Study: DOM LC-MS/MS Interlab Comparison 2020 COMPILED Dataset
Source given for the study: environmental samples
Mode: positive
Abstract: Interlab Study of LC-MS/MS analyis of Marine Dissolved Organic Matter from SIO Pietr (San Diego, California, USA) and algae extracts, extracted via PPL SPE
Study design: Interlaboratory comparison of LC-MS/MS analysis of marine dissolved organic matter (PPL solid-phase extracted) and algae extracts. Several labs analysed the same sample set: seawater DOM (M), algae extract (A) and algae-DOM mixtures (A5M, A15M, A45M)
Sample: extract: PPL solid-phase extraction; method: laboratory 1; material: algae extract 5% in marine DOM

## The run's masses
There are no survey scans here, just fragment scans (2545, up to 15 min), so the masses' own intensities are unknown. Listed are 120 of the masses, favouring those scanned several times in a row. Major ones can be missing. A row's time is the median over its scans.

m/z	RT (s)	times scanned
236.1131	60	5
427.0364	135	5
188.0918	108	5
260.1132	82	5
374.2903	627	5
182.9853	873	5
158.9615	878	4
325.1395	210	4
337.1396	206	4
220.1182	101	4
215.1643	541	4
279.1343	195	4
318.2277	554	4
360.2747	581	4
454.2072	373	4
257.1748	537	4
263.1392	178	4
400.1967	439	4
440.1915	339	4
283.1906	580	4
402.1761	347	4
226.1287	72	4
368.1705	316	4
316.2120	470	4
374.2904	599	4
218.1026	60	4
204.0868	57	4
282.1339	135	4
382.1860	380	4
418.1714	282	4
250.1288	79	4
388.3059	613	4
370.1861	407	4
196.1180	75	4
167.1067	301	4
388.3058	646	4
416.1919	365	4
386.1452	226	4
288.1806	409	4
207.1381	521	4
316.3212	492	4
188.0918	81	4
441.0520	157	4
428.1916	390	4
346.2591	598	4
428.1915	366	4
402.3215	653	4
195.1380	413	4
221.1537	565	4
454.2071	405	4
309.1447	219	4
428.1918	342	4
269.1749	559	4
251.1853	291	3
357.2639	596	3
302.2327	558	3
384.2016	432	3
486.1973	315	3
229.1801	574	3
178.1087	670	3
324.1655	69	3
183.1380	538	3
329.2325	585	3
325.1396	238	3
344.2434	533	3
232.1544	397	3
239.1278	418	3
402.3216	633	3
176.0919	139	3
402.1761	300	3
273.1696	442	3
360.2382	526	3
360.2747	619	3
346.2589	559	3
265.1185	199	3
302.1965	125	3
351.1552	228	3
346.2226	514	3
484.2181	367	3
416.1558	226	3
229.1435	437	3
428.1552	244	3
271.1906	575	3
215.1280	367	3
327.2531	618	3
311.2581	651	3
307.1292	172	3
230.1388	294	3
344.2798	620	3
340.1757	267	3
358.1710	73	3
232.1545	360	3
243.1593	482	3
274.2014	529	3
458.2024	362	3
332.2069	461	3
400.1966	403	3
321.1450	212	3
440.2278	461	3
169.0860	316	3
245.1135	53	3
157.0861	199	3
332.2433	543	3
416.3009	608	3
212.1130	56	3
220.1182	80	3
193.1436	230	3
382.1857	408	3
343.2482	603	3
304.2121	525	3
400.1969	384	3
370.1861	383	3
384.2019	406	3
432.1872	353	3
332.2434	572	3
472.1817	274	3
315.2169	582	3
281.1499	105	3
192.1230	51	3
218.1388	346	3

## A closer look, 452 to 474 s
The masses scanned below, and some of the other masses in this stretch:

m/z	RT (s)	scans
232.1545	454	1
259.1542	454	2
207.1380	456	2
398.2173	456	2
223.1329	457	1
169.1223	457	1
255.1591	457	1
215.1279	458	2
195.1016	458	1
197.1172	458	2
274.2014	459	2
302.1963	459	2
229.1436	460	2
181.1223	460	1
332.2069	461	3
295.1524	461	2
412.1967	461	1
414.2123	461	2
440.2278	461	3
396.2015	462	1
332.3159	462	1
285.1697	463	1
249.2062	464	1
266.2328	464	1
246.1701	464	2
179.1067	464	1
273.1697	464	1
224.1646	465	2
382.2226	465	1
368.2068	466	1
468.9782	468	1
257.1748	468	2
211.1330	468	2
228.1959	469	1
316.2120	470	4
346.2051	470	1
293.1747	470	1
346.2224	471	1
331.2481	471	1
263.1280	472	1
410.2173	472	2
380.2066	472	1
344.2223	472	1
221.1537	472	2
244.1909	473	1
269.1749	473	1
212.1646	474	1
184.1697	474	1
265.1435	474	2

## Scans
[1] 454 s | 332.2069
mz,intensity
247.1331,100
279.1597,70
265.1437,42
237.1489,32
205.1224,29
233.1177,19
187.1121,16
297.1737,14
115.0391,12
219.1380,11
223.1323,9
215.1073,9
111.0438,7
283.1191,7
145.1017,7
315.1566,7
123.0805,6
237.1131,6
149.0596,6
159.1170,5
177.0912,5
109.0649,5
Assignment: C16H30NO6+; most likely C16H26O6 as [M+NH4]+. No structure assigned.
Annotated peaks:
109.0649 C7H9O+
111.0438 C6H7O2+
115.0391 C5H7O3+
123.0805 C8H11O+
145.1017 C11H13+
149.0596 C9H9O2+
159.1170 C12H15+
177.0912 C11H13O2+
187.1121 C13H15O+
205.1224 C13H17O2+
215.1073 C14H15O2+
219.1380 C14H19O2+
223.1323 C13H19O3+
233.1177 C14H17O3+
237.1131 C13H17O4+
237.1489 C14H21O3+
247.1331 C15H19O3+
265.1437 C15H21O4+
279.1597 C16H23O4+ (2 H2O + NH3 lost)

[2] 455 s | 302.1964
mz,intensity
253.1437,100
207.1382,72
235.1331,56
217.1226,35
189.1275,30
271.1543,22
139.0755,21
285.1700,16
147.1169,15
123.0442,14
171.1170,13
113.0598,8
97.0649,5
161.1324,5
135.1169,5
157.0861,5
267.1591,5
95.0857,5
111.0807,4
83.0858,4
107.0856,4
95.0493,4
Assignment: The ion is C15H28NO5+.
Annotated peaks:
83.0858 C6H11+
95.0857 C7H11+
97.0649 C6H9O+
107.0856 C8H11+
111.0807 C7H11O+
113.0598 C6H9O2+
123.0442 C7H7O2+
135.1169 C10H15+
139.0755 C8H11O2+
147.1169 C11H15+
157.0861 C8H13O3+
161.1324 C12H17+
171.1170 C13H15+
189.1275 C13H17O+
207.1382 C13H19O2+
217.1226 C14H17O2+
235.1331 C14H19O3+
253.1437 C14H21O4+
267.1591 C15H23O4+ (H2O + NH3 lost)
271.1543 C14H23O5+ (CH5N lost)
285.1700 C15H25O5+ (NH3 lost)

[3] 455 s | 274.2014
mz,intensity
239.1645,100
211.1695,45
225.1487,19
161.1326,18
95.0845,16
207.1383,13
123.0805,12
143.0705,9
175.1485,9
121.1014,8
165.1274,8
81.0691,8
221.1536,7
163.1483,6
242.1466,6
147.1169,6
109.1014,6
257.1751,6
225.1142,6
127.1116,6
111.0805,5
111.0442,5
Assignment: C14H28NO4+; most likely C14H24O4 as [M+NH4]+. No structure assigned.
Annotated peaks:
81.0691 C6H9+
109.1014 C8H13+
111.0442 C6H7O2+
111.0805 C7H11O+
121.1014 C9H13+
123.0805 C8H11O+
127.1116 C8H15O+
143.0705 C7H11O3+
147.1169 C11H15+
161.1326 C12H17+
163.1483 C12H19+
165.1274 C11H17O+
175.1485 C13H19+
207.1383 C13H19O2+
211.1695 C13H23O2+ (CH5NO2 lost)
221.1536 C14H21O2+ (2 H2O + NH3 lost)
225.1487 C13H21O3+
239.1645 C14H23O3+ (H2O + NH3 lost)
257.1751 C14H25O4+ (NH3 lost)

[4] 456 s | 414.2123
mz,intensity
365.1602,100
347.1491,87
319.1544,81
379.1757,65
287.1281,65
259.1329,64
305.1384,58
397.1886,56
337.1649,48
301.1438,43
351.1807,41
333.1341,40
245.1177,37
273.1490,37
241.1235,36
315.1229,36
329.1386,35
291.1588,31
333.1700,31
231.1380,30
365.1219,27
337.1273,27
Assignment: C20H32NO8+; most likely C20H28O8 as [M+NH4]+. No structure assigned.
Annotated peaks:
231.1380 C15H19O2+
273.1490 C17H21O3+
287.1281 C17H19O4+
291.1588 C17H23O4+
301.1438 C18H21O4+
305.1384 C17H21O5+
315.1229 C18H19O5+
319.1544 C18H23O5+
329.1386 C19H21O5+
333.1341 C18H21O6+
333.1700 C19H25O5+
337.1649 C18H25O6+ (C2H7NO2 lost)
347.1491 C19H23O6+
351.1807 C19H27O6+ (CH5NO2 lost)
365.1602 C19H25O7+
379.1757 C20H27O7+ (H2O + NH3 lost)

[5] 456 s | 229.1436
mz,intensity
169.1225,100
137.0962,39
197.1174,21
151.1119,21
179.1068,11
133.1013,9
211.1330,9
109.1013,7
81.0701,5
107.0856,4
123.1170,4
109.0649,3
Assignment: C12H21O4+; most likely C12H20O4 as [M+H]+. No structure assigned.
Annotated peaks:
81.0701 C6H9+
109.1013 C8H13+
133.1013 C10H13+
137.0962 C9H13O+ (C3H8O3 lost)
151.1119 C10H15O+ (C2H6O3 lost)
169.1225 C10H17O2+ (C2H4O2 lost)
179.1068 C11H15O2+
197.1174 C11H17O3+ (CH4O lost)
211.1330 C12H19O3+ (H2O lost)

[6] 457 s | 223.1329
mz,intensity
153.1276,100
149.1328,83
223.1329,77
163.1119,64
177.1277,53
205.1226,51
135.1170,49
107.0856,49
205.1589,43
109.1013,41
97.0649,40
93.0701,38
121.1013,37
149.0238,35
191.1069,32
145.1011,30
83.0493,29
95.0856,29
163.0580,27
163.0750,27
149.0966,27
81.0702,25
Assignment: The ion is C13H19O3+.
Annotated peaks:
81.0702 C6H9+
83.0493 C5H7O+
93.0701 C7H9+
95.0856 C7H11+
97.0649 C6H9O+
107.0856 C8H11+
109.1013 C8H13+
121.1013 C9H13+
135.1170 C10H15+ (C3H4O3 lost)
145.1011 C11H13+ (C2H6O3 lost)
149.0966 C10H13O+ (C3H6O2 lost)
149.1328 C11H17+ (C2H2O3 lost)
153.1276 C10H17O+ (C3H2O2 lost)
163.0750 C10H11O2+ (C3H8O lost)
163.1119 C11H15O+ (C2H4O2 lost)
177.1277 C12H17O+ (CH2O2 lost)
191.1069 C12H15O2+ (CH4O lost)
205.1226 C13H17O2+ (H2O lost)
223.1329 C13H19O3+ precursor

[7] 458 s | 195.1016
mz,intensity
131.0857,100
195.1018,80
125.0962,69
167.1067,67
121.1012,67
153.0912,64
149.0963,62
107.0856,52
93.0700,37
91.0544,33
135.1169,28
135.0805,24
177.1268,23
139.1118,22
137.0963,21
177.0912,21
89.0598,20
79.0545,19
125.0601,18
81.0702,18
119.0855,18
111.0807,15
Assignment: The ion is C11H15O3+.
Annotated peaks:
79.0545 C6H7+
81.0702 C6H9+
91.0544 C7H7+
93.0700 C7H9+
107.0856 C8H11+ (C3H4O3 lost)
111.0807 C7H11O+ (C4H4O2 lost)
119.0855 C9H11+ (C2H4O3 lost)
121.1012 C9H13+ (C2H2O3 lost)
125.0601 C7H9O2+ (C4H6O lost)
125.0962 C8H13O+ (C3H2O2 lost)
131.0857 C10H11+ (CH2O2 + H2O lost)
135.0805 C9H11O+ (C2H4O2 lost)
137.0963 C9H13O+ (C2H2O2 lost)
139.1118 C9H15O+ (C2O2 lost)
149.0963 C10H13O+ (CH2O2 lost)
153.0912 C9H13O2+ (C2H2O lost)
167.1067 C10H15O2+ (CO lost)
177.0912 C11H13O2+ (H2O lost)
195.1018 C11H15O3+ precursor

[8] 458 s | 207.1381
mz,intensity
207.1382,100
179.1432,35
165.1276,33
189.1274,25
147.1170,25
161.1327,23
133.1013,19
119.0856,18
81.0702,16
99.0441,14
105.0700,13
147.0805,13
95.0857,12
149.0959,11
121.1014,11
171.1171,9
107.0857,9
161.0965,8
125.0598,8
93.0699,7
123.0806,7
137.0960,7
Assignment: The ion is C13H19O2+.
Annotated peaks:
81.0702 C6H9+
93.0699 C7H9+
95.0857 C7H11+
99.0441 C5H7O2+
105.0700 C8H9+
107.0857 C8H11+
119.0856 C9H11+ (C4H8O2 lost)
121.1014 C9H13+ (C4H6O2 lost)
123.0806 C8H11O+ (C5H8O lost)
125.0598 C7H9O2+ (C6H10 lost)
133.1013 C10H13+ (C3H6O2 lost)
137.0960 C9H13O+ (C4H6O lost)
147.0805 C10H11O+ (C3H8O lost)
147.1170 C11H15+ (C2H4O2 lost)
149.0959 C10H13O+ (C3H6O lost)
161.0965 C11H13O+ (C2H6O lost)
161.1327 C12H17+ (CH2O2 lost)
165.1276 C11H17O+ (C2H2O lost)
171.1171 C13H15+ (2 H2O lost)
179.1432 C12H19O+ (CO lost)
189.1274 C13H17O+ (H2O lost)
207.1382 C13H19O2+ precursor

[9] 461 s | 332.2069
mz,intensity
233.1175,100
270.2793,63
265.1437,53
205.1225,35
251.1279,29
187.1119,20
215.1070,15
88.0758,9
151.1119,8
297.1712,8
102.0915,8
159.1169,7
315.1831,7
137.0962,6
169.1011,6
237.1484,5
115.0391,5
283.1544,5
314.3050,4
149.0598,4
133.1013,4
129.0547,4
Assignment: C16H30NO6+; most likely C16H26O6 as [M+NH4]+. No structure assigned.
Annotated peaks:
115.0391 C5H7O3+
133.1013 C10H13+
137.0962 C9H13O+
149.0598 C9H9O2+
151.1119 C10H15O+
159.1169 C12H15+
169.1011 C13H13+
187.1119 C13H15O+
205.1225 C13H17O2+
215.1070 C14H15O2+
233.1175 C14H17O3+
237.1484 C14H21O3+
251.1279 C14H19O4+
265.1437 C15H21O4+
283.1544 C15H23O5+

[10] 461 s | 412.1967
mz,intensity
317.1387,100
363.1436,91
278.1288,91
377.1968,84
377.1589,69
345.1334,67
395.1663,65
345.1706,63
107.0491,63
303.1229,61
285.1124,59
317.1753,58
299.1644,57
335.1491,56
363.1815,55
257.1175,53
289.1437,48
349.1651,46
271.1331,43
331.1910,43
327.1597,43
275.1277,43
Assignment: C20H30NO8+; most likely C20H26O8 as [M+NH4]+. No structure assigned.
Annotated peaks:
107.0491 C7H7O+
271.1331 C17H19O3+
275.1277 C16H19O4+
285.1124 C17H17O4+
289.1437 C17H21O4+
299.1644 C19H23O3+
303.1229 C17H19O5+
317.1387 C18H21O5+
317.1753 C19H25O4+ (CH5NO4 lost)
335.1491 C18H23O6+ (C2H7NO2 lost)
345.1334 C19H21O6+
349.1651 C19H25O6+ (CH5NO2 lost)
363.1436 C19H23O7+
377.1589 C20H25O7+ (H2O + NH3 lost)

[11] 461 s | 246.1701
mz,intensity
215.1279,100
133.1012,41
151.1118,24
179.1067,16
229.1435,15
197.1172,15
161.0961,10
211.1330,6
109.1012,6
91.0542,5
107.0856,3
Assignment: The ion is C12H24NO4+.
Annotated peaks:
91.0542 C7H7+
109.1012 C8H13+
133.1012 C10H13+
151.1118 C10H15O+
161.0961 C11H13O+
179.1067 C11H15O2+
197.1172 C11H17O3+
211.1330 C12H19O3+ (H2O + NH3 lost)
215.1279 C11H19O4+ (CH5N lost)
229.1435 C12H21O4+ (NH3 lost)

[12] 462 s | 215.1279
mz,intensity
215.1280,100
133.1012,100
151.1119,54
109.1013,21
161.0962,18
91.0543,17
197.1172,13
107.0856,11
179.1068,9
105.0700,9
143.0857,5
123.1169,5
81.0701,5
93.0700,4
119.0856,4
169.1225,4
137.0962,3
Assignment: The ion is C11H19O4+.
Annotated peaks:
81.0701 C6H9+
91.0543 C7H7+
93.0700 C7H9+
105.0700 C8H9+
107.0856 C8H11+
109.1013 C8H13+
119.0856 C9H11+
123.1169 C9H15+ (C2H4O4 lost)
133.1012 C10H13+
143.0857 C11H11+
151.1119 C10H15O+ (CH2O2 + H2O lost)
161.0962 C11H13O+ (3 H2O lost)
179.1068 C11H15O2+ (2 H2O lost)
197.1172 C11H17O3+ (H2O lost)
215.1280 C11H19O4+ precursor

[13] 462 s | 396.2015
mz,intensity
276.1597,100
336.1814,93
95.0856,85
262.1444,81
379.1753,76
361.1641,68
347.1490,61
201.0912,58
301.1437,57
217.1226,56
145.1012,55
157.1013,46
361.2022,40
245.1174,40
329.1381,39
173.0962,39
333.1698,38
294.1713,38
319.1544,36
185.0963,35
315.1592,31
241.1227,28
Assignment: The ion is C20H30NO7+.
Annotated peaks:
95.0856 C7H11+
145.1012 C11H13+
157.1013 C12H13+
173.0962 C12H13O+
185.0963 C13H13O+
201.0912 C13H13O2+
217.1226 C14H17O2+
245.1174 C15H17O3+
262.1444 C15H20NO3+
276.1597 C16H22NO3+
294.1713 C16H24NO4+
301.1437 C18H21O4+
315.1592 C19H23O4+
319.1544 C18H23O5+ (C2H7NO2 lost)
329.1381 C19H21O5+
333.1698 C19H25O5+ (CH5NO2 lost)
336.1814 C18H26NO5+ (C2H4O2 lost)
347.1490 C19H23O6+
361.1641 C20H25O6+ (H2O + NH3 lost)
379.1753 C20H27O7+ (NH3 lost)

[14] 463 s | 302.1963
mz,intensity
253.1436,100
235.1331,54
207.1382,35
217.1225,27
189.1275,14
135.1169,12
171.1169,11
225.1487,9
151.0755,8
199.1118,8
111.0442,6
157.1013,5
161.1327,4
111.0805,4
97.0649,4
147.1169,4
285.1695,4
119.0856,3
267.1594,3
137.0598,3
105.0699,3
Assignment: The ion is C15H28NO5+.
Annotated peaks:
111.0442 C6H7O2+
111.0805 C7H11O+
135.1169 C10H15+
151.0755 C9H11O2+
157.1013 C12H13+
161.1327 C12H17+
171.1169 C13H15+
189.1275 C13H17O+
199.1118 C14H15O+
207.1382 C13H19O2+
217.1225 C14H17O2+
225.1487 C13H21O3+ (C2H7NO2 lost)
235.1331 C14H19O3+
253.1436 C14H21O4+

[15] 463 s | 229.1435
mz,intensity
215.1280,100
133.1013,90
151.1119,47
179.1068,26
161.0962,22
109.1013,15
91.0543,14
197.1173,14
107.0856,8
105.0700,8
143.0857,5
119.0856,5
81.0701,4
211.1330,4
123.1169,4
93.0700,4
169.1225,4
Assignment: The ion is C12H21O4+.
Annotated peaks:
81.0701 C6H9+
91.0543 C7H7+
105.0700 C8H9+
107.0856 C8H11+
109.1013 C8H13+
119.0856 C9H11+
133.1013 C10H13+
143.0857 C11H11+
151.1119 C10H15O+ (C2H6O3 lost)
161.0962 C11H13O+
179.1068 C11H15O2+
197.1173 C11H17O3+ (CH4O lost)
211.1330 C12H19O3+ (H2O lost)
215.1280 C11H19O4+ (CH2 lost)

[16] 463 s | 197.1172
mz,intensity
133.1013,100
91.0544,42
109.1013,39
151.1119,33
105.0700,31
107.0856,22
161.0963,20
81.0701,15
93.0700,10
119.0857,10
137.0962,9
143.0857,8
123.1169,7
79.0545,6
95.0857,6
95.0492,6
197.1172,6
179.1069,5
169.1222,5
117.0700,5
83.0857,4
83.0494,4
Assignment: The ion is C11H17O3+.
Annotated peaks:
79.0545 C6H7+
81.0701 C6H9+
83.0494 C5H7O+
83.0857 C6H11+
91.0544 C7H7+
93.0700 C7H9+
95.0492 C6H7O+
95.0857 C7H11+
105.0700 C8H9+ (C3H8O3 lost)
107.0856 C8H11+ (C3H6O3 lost)
109.1013 C8H13+ (C3H4O3 lost)
117.0700 C9H9+
119.0857 C9H11+ (C2H6O3 lost)
123.1169 C9H15+ (C2H2O3 lost)
133.1013 C10H13+ (CH2O2 + H2O lost)
137.0962 C9H13O+ (C2H4O2 lost)
143.0857 C11H11+ (3 H2O lost)
151.1119 C10H15O+ (CH2O2 lost)
161.0963 C11H13O+ (2 H2O lost)
169.1222 C10H17O2+ (CO lost)
179.1069 C11H15O2+ (H2O lost)
197.1172 C11H17O3+ precursor

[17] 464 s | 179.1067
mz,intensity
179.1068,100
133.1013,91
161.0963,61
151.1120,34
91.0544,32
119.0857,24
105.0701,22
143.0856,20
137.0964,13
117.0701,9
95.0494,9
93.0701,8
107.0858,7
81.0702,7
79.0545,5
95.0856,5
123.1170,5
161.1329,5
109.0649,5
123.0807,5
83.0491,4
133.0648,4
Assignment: The ion is C11H15O2+.
Annotated peaks:
79.0545 C6H7+
81.0702 C6H9+ (C5H6O2 lost)
83.0491 C5H7O+ (C6H8O lost)
91.0544 C7H7+ (C4H8O2 lost)
93.0701 C7H9+ (C4H6O2 lost)
95.0494 C6H7O+ (C5H8O lost)
95.0856 C7H11+ (C4H4O2 lost)
105.0701 C8H9+ (C3H6O2 lost)
107.0858 C8H11+ (C3H4O2 lost)
109.0649 C7H9O+ (C4H6O lost)
117.0701 C9H9+ (C2H6O2 lost)
119.0857 C9H11+ (C2H4O2 lost)
123.0807 C8H11O+ (C3H4O lost)
123.1170 C9H15+ (C2O2 lost)
133.0648 C9H9O+ (C2H6O lost)
133.1013 C10H13+ (CH2O2 lost)
137.0964 C9H13O+ (C2H2O lost)
143.0856 C11H11+ (2 H2O lost)
151.1120 C10H15O+ (CO lost)
161.0963 C11H13O+ (H2O lost)
179.1068 C11H15O2+ precursor

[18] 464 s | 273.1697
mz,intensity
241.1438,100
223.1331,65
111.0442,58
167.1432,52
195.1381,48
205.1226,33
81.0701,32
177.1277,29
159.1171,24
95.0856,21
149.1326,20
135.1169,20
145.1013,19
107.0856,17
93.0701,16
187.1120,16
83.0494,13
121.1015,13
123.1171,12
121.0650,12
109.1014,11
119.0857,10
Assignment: C14H25O5+; most likely C14H24O5 as [M+H]+. No structure assigned.
Annotated peaks:
81.0701 C6H9+
83.0494 C5H7O+
93.0701 C7H9+
95.0856 C7H11+
107.0856 C8H11+
109.1014 C8H13+
111.0442 C6H7O2+
119.0857 C9H11+
121.0650 C8H9O+
121.1015 C9H13+
123.1171 C9H15+
135.1169 C10H15+
145.1013 C11H13+
149.1326 C11H17+
159.1171 C12H15+
167.1432 C11H19O+
177.1277 C12H17O+
187.1120 C13H15O+
195.1381 C12H19O2+ (C2H6O3 lost)
205.1226 C13H17O2+
223.1331 C13H19O3+
241.1438 C13H21O4+ (CH4O lost)

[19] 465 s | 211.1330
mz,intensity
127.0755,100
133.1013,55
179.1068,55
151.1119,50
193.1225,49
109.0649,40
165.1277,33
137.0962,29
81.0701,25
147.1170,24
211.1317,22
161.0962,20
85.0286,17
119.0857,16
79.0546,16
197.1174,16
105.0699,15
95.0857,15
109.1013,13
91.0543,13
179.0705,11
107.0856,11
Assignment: The ion is C12H19O3+.
Annotated peaks:
79.0546 C6H7+
81.0701 C6H9+
85.0286 C4H5O2+
91.0543 C7H7+
95.0857 C7H11+
105.0699 C8H9+
107.0856 C8H11+
109.0649 C7H9O+
109.1013 C8H13+
119.0857 C9H11+ (C3H8O3 lost)
127.0755 C7H11O2+ (C5H8O lost)
133.1013 C10H13+ (C2H6O3 lost)
137.0962 C9H13O+ (C3H6O2 lost)
147.1170 C11H15+ (CH2O2 + H2O lost)
151.1119 C10H15O+ (C2H4O2 lost)
161.0962 C11H13O+
165.1277 C11H17O+ (CH2O2 lost)
179.1068 C11H15O2+ (CH4O lost)
193.1225 C12H17O2+ (H2O lost)
197.1174 C11H17O3+ (CH2 lost)
211.1317 C12H19O3+ precursor

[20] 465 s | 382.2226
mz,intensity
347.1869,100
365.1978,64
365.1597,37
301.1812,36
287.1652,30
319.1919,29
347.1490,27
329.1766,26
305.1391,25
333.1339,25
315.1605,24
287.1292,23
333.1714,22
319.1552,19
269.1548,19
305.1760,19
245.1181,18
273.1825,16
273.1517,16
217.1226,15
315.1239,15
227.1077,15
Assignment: C20H32NO6+; most likely C20H28O6 as [M+NH4]+. No structure assigned.

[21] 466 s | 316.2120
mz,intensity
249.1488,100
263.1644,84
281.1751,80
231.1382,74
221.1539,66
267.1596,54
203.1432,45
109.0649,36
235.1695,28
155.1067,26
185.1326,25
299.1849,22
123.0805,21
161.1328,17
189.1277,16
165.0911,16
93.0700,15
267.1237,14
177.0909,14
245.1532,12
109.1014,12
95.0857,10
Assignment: The ion is C16H30NO5+.
Annotated peaks:
93.0700 C7H9+
95.0857 C7H11+
109.0649 C7H9O+
109.1014 C8H13+
123.0805 C8H11O+
155.1067 C9H15O2+
161.1328 C12H17+
165.0911 C10H13O2+
185.1326 C14H17+
189.1277 C13H17O+
203.1432 C14H19O+
221.1539 C14H21O2+
231.1382 C15H19O2+
235.1695 C15H23O2+
245.1532 C16H21O2+
249.1488 C15H21O3+
263.1644 C16H23O3+ (2 H2O + NH3 lost)
267.1596 C15H23O4+
281.1751 C16H25O4+ (H2O + NH3 lost)
299.1849 C16H27O5+ (NH3 lost)

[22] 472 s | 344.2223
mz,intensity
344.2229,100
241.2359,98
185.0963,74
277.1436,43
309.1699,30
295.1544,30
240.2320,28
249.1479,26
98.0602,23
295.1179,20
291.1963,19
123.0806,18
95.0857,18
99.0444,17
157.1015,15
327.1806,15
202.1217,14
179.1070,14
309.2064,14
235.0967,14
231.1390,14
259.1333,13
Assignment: Ion formula probably C21H30NO3+.
Annotated peaks:
95.0857 C7H11+
98.0602 C5H8NO+
99.0444 C5H7O2+
123.0806 C8H11O+
157.1015 C12H13+
179.1070 C11H15O2+
185.0963 C13H13O+
231.1390 C15H19O2+
249.1479 C15H21O3+ (C6H9N lost)
259.1333 C16H19O3+ (C5H11N lost)
291.1963 C18H27O3+ (C3H3N lost)
344.2229 C21H30NO3+ precursor

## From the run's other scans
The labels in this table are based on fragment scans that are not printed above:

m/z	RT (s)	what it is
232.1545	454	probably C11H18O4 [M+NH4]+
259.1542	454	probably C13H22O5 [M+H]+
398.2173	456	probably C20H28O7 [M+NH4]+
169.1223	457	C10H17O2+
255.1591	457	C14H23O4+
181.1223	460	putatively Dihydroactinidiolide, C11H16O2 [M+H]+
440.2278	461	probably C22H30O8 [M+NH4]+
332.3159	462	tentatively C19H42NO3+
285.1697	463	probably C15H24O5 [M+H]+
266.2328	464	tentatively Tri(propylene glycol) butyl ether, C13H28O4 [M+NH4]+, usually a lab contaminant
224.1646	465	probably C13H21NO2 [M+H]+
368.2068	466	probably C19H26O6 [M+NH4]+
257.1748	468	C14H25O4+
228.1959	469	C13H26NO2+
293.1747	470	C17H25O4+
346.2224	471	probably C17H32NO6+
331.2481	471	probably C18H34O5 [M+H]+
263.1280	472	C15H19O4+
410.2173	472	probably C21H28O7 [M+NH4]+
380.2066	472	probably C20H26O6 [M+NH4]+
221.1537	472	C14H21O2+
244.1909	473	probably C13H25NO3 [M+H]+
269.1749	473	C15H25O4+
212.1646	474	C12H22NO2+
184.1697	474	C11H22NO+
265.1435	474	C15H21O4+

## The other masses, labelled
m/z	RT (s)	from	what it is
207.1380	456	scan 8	C13H19O2+
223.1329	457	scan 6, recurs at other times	C13H19O3+ (perhaps background, or a peak's tail)
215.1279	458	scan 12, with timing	probably [M+H]+ of the molecule that gives 232.1545 (C11H18O4)
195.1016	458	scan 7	C11H15O3+
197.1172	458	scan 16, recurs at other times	C11H17O3+ (perhaps background, or a peak's tail)
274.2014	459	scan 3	probably C14H24O4 [M+NH4]+
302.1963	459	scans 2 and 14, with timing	probably [M+NH4]+ of the molecule that gives 285.1697 (C15H24O5)
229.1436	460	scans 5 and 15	probably C12H20O4 [M+H]+
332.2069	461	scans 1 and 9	probably C16H26O6 [M+NH4]+
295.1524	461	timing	probably [M+Na]+ of the molecule that gives 273.1697 (C14H24O5)
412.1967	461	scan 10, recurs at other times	probably C20H26O8 [M+NH4]+ (perhaps background, or a peak's tail)
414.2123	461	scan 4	probably C20H28O8 [M+NH4]+
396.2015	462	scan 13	C20H30NO7+
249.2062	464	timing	probably [M+H]+ of the molecule that gives 266.2328 (tentatively Tri(propylene glycol) butyl ether), usually a lab contaminant
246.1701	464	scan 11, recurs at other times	C12H24NO4+ (perhaps background, or a peak's tail)
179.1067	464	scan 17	C11H15O2+
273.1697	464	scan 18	probably C14H24O5 [M+H]+
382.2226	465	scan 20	probably C20H28O6 [M+NH4]+
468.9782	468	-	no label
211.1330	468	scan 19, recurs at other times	C12H19O3+ (perhaps background, or a peak's tail)
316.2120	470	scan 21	C16H30NO5+
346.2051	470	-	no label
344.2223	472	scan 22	tentatively C21H30NO3+

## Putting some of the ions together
- At 454 s, 2 masses probably come from one molecule, C11H18O4: 232.1545 [M+NH4]+ and 215.1279 [M+H]+.
- At 463 s, 2 masses probably come from one molecule, C15H24O5: 285.1697 [M+H]+ and 302.1963 [M+NH4]+.
- At 464 s, 2 masses probably come from one molecule, tentatively Tri(propylene glycol) butyl ether (C13H28O4), usually a lab contaminant: 266.2328 [M+NH4]+ and 249.2062 [M+H]+.
- At 464 s, 2 masses probably come from one molecule, C14H24O5: 273.1697 [M+H]+ and 295.1524 [M+Na]+.